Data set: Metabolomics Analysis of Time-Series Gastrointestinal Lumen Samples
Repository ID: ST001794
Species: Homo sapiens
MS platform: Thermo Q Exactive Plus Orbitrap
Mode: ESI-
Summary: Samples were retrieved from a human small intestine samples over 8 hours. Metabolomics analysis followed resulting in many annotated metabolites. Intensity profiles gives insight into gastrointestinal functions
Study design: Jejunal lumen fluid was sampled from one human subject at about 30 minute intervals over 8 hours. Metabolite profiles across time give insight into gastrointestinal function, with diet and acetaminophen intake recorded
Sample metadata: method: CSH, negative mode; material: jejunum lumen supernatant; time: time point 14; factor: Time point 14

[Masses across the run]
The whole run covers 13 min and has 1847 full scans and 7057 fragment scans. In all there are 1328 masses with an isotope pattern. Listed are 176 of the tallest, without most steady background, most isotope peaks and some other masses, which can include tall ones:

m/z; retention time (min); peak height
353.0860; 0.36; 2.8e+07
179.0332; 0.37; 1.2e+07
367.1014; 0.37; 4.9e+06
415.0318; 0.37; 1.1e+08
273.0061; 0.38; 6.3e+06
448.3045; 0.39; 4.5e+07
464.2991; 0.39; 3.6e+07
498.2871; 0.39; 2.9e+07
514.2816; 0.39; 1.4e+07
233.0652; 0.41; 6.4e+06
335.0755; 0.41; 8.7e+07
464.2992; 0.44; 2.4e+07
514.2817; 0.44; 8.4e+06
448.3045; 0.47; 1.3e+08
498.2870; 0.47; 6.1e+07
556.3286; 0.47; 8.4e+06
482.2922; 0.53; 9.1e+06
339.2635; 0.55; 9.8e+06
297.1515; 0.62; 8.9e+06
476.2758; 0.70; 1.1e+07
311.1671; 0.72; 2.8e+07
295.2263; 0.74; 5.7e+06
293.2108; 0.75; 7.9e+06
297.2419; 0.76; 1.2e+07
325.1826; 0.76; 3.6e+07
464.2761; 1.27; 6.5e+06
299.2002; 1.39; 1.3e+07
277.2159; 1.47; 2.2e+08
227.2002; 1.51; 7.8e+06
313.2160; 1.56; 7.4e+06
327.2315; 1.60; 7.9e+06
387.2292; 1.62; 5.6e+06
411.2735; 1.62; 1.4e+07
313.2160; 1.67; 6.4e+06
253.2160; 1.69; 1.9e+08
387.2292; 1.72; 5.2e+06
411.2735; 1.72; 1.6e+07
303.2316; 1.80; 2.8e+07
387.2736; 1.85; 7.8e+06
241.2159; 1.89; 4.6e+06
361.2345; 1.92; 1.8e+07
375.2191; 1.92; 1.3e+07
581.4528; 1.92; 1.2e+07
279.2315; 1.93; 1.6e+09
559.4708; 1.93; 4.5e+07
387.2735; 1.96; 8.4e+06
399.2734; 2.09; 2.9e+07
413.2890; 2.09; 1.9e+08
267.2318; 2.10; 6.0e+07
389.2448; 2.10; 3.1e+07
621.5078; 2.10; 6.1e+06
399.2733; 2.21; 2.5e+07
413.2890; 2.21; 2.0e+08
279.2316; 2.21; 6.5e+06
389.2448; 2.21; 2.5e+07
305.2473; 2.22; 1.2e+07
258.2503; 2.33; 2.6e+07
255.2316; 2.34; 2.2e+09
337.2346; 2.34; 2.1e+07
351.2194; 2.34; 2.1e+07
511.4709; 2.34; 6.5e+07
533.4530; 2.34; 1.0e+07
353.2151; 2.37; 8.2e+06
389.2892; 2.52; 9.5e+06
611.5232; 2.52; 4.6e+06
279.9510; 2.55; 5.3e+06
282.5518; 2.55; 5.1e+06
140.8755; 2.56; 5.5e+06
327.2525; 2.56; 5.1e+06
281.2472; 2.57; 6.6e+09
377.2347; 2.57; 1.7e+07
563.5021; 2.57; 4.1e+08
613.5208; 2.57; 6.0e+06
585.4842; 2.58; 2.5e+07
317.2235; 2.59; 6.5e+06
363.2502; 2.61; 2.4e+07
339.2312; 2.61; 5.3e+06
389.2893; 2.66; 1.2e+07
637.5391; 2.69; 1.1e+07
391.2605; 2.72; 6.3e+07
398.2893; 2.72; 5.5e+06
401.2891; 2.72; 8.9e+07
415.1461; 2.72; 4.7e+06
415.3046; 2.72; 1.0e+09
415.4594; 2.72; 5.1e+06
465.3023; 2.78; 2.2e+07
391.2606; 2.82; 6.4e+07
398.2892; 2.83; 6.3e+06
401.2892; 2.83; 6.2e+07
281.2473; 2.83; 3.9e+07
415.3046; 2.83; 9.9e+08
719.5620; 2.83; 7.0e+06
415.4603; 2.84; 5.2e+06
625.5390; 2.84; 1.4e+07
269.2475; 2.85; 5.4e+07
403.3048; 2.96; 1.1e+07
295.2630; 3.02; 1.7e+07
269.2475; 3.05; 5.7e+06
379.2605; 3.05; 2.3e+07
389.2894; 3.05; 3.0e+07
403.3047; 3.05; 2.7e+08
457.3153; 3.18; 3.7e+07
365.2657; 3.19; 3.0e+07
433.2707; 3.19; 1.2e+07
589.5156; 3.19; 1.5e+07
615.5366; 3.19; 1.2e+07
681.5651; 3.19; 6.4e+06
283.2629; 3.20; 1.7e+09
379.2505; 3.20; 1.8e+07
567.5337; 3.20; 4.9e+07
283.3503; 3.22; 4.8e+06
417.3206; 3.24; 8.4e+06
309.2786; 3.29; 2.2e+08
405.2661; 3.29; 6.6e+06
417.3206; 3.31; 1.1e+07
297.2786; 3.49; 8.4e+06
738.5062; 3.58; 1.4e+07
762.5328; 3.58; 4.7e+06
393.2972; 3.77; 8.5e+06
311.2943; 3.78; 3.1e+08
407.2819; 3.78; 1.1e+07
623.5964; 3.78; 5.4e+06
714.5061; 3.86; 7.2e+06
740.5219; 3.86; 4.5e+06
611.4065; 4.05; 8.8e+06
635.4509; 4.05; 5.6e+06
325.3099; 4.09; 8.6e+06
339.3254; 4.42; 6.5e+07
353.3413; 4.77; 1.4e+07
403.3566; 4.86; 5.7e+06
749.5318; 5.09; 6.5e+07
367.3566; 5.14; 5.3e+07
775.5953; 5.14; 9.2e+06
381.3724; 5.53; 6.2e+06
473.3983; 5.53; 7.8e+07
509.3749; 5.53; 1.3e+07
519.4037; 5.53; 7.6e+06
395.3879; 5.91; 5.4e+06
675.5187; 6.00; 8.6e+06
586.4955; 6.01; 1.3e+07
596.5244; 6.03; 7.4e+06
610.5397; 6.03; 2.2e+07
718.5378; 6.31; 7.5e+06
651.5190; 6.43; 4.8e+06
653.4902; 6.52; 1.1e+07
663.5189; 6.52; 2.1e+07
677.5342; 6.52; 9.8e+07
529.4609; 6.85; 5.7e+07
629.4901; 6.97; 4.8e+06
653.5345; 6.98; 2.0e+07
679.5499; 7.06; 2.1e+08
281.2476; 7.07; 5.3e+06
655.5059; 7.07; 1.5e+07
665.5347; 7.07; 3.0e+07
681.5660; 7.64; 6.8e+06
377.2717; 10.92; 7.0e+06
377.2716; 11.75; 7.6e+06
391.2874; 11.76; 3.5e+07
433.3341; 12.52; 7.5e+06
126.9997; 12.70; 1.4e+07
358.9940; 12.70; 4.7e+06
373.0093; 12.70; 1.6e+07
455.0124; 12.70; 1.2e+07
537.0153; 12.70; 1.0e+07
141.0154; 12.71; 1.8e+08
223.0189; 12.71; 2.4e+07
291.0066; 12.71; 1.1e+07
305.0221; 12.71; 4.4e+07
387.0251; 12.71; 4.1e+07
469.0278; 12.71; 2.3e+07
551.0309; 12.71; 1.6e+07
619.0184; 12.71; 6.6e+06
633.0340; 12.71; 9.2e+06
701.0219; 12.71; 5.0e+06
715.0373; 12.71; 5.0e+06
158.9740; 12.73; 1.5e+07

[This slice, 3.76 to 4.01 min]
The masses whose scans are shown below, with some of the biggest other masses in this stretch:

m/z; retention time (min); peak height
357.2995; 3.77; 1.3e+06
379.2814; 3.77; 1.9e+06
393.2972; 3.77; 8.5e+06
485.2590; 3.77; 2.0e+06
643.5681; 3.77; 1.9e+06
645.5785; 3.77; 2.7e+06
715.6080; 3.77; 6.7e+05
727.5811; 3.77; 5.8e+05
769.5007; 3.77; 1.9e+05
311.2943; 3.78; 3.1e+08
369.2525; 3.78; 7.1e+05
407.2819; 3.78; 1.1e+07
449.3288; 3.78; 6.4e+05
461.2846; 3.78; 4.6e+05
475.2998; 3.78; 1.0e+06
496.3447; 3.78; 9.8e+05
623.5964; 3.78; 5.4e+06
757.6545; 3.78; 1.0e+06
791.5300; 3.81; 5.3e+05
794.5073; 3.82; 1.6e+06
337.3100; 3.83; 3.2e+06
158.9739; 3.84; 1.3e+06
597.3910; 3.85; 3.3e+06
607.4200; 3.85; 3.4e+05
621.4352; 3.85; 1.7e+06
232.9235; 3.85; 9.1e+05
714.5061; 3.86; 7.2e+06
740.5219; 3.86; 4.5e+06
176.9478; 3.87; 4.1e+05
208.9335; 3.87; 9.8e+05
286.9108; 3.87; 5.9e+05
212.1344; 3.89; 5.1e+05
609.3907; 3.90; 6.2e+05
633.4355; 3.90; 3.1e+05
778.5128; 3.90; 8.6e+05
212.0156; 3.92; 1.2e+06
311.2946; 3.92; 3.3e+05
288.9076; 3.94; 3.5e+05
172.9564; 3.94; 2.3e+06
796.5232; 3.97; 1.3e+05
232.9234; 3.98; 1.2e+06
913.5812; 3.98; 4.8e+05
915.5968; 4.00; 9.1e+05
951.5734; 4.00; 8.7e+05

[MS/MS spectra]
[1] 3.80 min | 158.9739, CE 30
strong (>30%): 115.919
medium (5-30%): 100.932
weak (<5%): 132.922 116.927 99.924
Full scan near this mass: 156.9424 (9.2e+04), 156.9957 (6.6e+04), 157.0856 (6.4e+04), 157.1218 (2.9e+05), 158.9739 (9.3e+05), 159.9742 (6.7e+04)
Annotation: Likely inorganic or metal-containing ion. Estimated probability 0.80.

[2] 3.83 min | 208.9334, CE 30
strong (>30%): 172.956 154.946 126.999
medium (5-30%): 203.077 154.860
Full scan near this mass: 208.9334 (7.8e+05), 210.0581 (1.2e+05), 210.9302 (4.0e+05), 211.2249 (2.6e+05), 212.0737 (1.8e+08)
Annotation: Likely inorganic or metal-containing ion. Estimated probability 0.65.

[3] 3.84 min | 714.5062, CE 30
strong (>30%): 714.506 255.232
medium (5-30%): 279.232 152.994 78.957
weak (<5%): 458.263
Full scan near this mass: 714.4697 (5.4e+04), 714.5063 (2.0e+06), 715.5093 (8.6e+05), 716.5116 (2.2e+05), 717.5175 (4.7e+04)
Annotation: Likely formula C39H74NO8P ([M-H]-, ion C39H73NO8P-). Estimated probability 0.99.
Peak formulas, by exact mass: 714.506 C39H73NO8P- (precursor); 458.263 C23H41NO6P-; 279.232 C18H31O2-; 255.232 C16H31O2-; 152.994 C3H6O5P-; 78.957 O3P-
Chance of each structure for C39H74NO8P [M-H]-: LNAPE 16:0/N-18:2, CCCCCC=CCC=CCCCCCCCC(=O)NCCOP(=O)(O)OCC(O)COC(=O)CCCCCCCCCCCCCCC (17%); CCCC=CCC=CCCCCCCCC(=O)NCCOP(=O)(O)OCC(O)COC(=O)CCCCCCCCCCCCCCCCC (4%); CCCCC=CCC=CCCCCCCCC(=O)NCCOP(=O)(O)OCC(O)COC(=O)CCCCCCCCCCCCCCCC (4%); CCCCCCC=CCC=CCCCCCCCC(=O)NCCOP(=O)(O)OCC(O)COC(=O)CCCCCCCCCCCCCC (4%); not listed (71%)

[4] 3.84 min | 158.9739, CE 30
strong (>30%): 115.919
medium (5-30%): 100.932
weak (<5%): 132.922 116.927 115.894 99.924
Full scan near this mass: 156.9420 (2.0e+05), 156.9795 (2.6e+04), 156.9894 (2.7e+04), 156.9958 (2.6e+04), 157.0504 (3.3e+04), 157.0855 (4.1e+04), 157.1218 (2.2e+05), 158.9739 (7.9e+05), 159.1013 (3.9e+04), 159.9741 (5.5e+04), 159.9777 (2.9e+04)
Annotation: Likely inorganic or metal-containing ion. Estimated probability 0.80.

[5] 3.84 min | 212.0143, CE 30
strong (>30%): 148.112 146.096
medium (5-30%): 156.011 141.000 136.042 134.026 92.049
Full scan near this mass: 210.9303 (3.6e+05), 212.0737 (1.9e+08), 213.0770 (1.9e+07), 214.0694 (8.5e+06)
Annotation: No confident match or formula. The spectrum may be mixed.

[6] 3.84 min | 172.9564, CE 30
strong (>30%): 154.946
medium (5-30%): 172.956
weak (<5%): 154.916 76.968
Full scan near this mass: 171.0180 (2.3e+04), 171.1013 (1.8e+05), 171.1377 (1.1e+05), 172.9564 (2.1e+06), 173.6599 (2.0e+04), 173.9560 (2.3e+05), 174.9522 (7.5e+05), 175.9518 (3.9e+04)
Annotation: Tentative composition C7H3Cl2O-. May be an in-source fragment. Estimated probability 0.83.

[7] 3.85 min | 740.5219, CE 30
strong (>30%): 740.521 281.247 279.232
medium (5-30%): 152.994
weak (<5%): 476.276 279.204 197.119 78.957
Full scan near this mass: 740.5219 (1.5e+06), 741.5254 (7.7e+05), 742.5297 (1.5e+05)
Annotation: Likely formula C41H76NO8P ([M-H]-, ion C41H75NO8P-). Estimated probability 0.99. Likely class: Glycerophospholipids.
Peak formulas, by exact mass: 740.521 C41H75NO8P- (precursor); 281.247 C18H33O2-; 279.232 C18H31O2-; 152.994 C3H6O5P-; 78.957 O3P-

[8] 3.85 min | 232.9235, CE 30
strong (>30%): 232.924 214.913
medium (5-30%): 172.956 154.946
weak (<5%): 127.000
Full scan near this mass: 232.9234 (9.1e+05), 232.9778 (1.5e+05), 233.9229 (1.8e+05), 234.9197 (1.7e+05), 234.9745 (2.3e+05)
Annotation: Likely inorganic or metal-containing ion. Estimated probability 0.80.

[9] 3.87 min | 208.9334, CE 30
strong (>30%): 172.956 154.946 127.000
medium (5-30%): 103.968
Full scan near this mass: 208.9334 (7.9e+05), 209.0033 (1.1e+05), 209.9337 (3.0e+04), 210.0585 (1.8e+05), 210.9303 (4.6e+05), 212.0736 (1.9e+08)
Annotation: Likely formula C7H5Cl3O ([M-H]-, ion C7H4Cl3O-). This scan alone may not settle the call. Estimated probability 0.74.
Peak formulas, by exact mass: 172.956 C7H3Cl2O-

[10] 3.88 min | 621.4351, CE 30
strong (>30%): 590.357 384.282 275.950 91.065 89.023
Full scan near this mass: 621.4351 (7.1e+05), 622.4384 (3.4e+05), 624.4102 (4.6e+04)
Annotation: [M+HCOO]- of C35H60O6; a weak lead is Daucosterol, CCC(CCC(C)C1CCC2C3CC=C4CC(OC5OC(CO)C(O)C(O)C5O)CCC4(C)C3CCC12C)C(C)C or something close to it. Much of the strong signal is not assigned to this ion.

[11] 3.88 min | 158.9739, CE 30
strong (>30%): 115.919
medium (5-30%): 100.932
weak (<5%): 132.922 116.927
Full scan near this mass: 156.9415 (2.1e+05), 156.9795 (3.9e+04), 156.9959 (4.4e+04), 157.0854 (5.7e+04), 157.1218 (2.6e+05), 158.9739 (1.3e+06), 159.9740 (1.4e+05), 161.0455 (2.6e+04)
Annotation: Likely inorganic or metal-containing ion. Estimated probability 0.80.

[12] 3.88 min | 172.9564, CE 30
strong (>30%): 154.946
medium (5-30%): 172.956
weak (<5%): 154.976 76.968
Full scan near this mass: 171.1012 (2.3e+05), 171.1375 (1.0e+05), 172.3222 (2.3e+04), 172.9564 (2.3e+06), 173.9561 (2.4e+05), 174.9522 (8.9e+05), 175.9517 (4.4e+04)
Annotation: Tentative composition C7H3Cl2O-. May be an in-source fragment. Estimated probability 0.82.

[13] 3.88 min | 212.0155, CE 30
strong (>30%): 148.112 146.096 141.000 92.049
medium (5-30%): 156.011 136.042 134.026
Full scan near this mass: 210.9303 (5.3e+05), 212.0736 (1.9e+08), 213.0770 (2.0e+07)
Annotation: Not annotated. The spectrum may be mixed.

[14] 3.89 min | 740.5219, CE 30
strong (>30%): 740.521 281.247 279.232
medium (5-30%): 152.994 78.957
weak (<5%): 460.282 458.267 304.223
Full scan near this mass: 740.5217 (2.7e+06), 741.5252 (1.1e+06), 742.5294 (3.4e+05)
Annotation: Likely formula C41H76NO8P ([M-H]-, ion C41H75NO8P-). Estimated probability 0.98. Likely class: Glycerophospholipids.
Peak formulas, by exact mass: 740.521 C41H75NO8P- (precursor); 281.247 C18H33O2-; 279.232 C18H31O2-; 152.994 C3H6O5P-; 78.957 O3P-

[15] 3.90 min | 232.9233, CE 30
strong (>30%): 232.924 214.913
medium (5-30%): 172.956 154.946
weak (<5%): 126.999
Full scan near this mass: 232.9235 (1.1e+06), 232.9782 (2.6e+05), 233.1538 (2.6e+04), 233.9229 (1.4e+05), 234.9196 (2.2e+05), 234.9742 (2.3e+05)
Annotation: Likely inorganic or metal-containing ion. Estimated probability 0.80.

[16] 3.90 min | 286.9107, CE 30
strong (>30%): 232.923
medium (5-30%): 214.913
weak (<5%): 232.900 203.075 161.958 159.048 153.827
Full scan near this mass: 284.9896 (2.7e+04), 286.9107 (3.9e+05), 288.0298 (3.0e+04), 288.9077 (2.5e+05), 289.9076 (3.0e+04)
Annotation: Likely inorganic or metal-containing ion. This scan alone may not settle the call. Estimated probability 0.78.

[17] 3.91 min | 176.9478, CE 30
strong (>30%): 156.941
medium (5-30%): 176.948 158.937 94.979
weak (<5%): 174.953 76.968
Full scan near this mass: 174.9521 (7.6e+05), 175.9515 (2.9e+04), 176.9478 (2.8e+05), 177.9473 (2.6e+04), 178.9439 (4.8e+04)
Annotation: Mass differences fit H2O to 158.937, HF to 156.941.

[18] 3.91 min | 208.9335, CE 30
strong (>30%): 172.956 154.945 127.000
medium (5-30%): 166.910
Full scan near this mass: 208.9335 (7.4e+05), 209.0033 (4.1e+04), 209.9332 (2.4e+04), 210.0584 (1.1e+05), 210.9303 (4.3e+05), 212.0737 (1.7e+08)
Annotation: Likely formula C7H5Cl3O ([M-H]-, ion C7H4Cl3O-). This scan alone may not settle the call. Estimated probability 0.77.
Peak formulas, by exact mass: 172.956 C7H3Cl2O-

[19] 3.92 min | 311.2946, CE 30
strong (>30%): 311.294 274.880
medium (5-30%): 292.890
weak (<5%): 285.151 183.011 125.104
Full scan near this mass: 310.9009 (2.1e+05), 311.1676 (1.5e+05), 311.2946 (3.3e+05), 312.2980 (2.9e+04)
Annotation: Likely formula C20H40O2 ([M-H]-, ion C20H39O2-). The spectrum may be mixed.

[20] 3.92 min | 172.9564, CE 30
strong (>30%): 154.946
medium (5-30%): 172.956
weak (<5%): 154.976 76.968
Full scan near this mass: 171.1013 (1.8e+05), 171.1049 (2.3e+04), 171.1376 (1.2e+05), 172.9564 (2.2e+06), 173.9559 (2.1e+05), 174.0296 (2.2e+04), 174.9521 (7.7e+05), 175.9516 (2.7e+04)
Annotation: Tentative composition C7H3Cl2O-. May be an in-source fragment. Estimated probability 0.83.

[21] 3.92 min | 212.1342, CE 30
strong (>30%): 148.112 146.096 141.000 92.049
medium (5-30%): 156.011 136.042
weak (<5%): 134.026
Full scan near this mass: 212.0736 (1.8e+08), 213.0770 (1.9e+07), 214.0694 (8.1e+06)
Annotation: Unassigned. The spectrum may be mixed.

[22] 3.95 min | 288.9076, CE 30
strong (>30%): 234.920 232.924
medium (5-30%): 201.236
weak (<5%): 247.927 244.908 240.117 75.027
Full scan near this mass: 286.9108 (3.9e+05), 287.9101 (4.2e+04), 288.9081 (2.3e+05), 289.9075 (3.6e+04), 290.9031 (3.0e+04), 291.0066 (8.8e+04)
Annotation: Likely inorganic or metal-containing ion. Estimated probability 0.65.

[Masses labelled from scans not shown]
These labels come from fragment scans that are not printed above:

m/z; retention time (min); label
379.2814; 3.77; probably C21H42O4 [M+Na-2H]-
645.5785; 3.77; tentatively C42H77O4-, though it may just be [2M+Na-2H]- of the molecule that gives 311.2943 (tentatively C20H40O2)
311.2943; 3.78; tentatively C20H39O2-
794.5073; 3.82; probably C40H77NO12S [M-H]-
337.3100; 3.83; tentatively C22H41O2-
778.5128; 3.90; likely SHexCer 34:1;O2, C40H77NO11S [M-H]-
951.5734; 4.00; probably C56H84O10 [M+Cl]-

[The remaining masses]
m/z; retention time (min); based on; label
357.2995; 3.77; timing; probably [M-H]- of the molecule that gives 379.2814 (C21H42O4)
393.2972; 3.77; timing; probably [M-H+CH3COONa]- of the molecule that gives 311.2943 (tentatively C20H40O2)
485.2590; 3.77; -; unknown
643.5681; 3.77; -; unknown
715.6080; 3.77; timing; probably [2M-H]- of the molecule that gives 379.2814 (C21H42O4)
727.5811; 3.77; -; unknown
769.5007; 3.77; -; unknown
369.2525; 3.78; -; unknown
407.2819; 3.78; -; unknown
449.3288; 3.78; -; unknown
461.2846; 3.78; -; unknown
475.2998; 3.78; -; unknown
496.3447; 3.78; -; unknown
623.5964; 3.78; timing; probably [2M-H]- of the molecule that gives 311.2943 (tentatively C20H40O2)
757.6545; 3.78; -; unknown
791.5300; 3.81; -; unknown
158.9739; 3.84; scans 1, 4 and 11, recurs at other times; probably an inorganic or metal-containing ion (perhaps background, or a peak's tail)
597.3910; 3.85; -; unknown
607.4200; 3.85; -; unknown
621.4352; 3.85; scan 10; tentatively Daucosterol or an isomer, C35H60O6 [M+HCOO]- (the spectrum may be mixed)
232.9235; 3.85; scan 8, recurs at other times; probably an inorganic or metal-containing ion (perhaps background, or a peak's tail)
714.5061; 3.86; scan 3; probably C39H74NO8P [M-H]-
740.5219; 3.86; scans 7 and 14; probably C41H76NO8P [M-H]-
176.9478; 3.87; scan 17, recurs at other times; unknown (perhaps background, or a peak's tail)
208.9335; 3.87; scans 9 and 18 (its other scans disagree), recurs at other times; probably C7H5Cl3O [M-H]- (perhaps background, or a peak's tail)
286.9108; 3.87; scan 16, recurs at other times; probably an inorganic or metal-containing ion (perhaps background, or a peak's tail)
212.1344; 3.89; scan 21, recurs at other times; unknown (perhaps background, or a peak's tail)
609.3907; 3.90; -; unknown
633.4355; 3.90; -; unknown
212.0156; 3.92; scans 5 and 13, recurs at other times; unknown (perhaps background, or a peak's tail)
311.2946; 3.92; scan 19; probably C20H40O2 [M-H]- (the spectrum may be mixed)
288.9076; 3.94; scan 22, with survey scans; probably an isotope peak of 286.9108
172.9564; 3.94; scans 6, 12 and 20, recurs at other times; tentatively C7H3Cl2O- (perhaps background, or a peak's tail)
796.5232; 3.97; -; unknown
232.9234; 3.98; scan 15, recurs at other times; probably an inorganic or metal-containing ion (perhaps background, or a peak's tail)
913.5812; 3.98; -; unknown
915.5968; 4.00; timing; probably [M-H]- of the molecule that gives 951.5734 (C56H84O10)

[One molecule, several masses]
- At 3.77 min, 3 masses probably come from one molecule, C21H42O4: 379.2814 [M+Na-2H]-, 357.2995 [M-H]- and 715.6080 [2M-H]-.
- At 3.78 min, 3 masses probably come from one molecule, C20H40O2: 311.2943 [M-H]-, 393.2972 [M-H+CH3COONa]- and 623.5964 [2M-H]-.
- At 4.00 min, 2 masses probably come from one molecule, C56H84O10: 951.5734 [M+Cl]- and 915.5968 [M-H]-.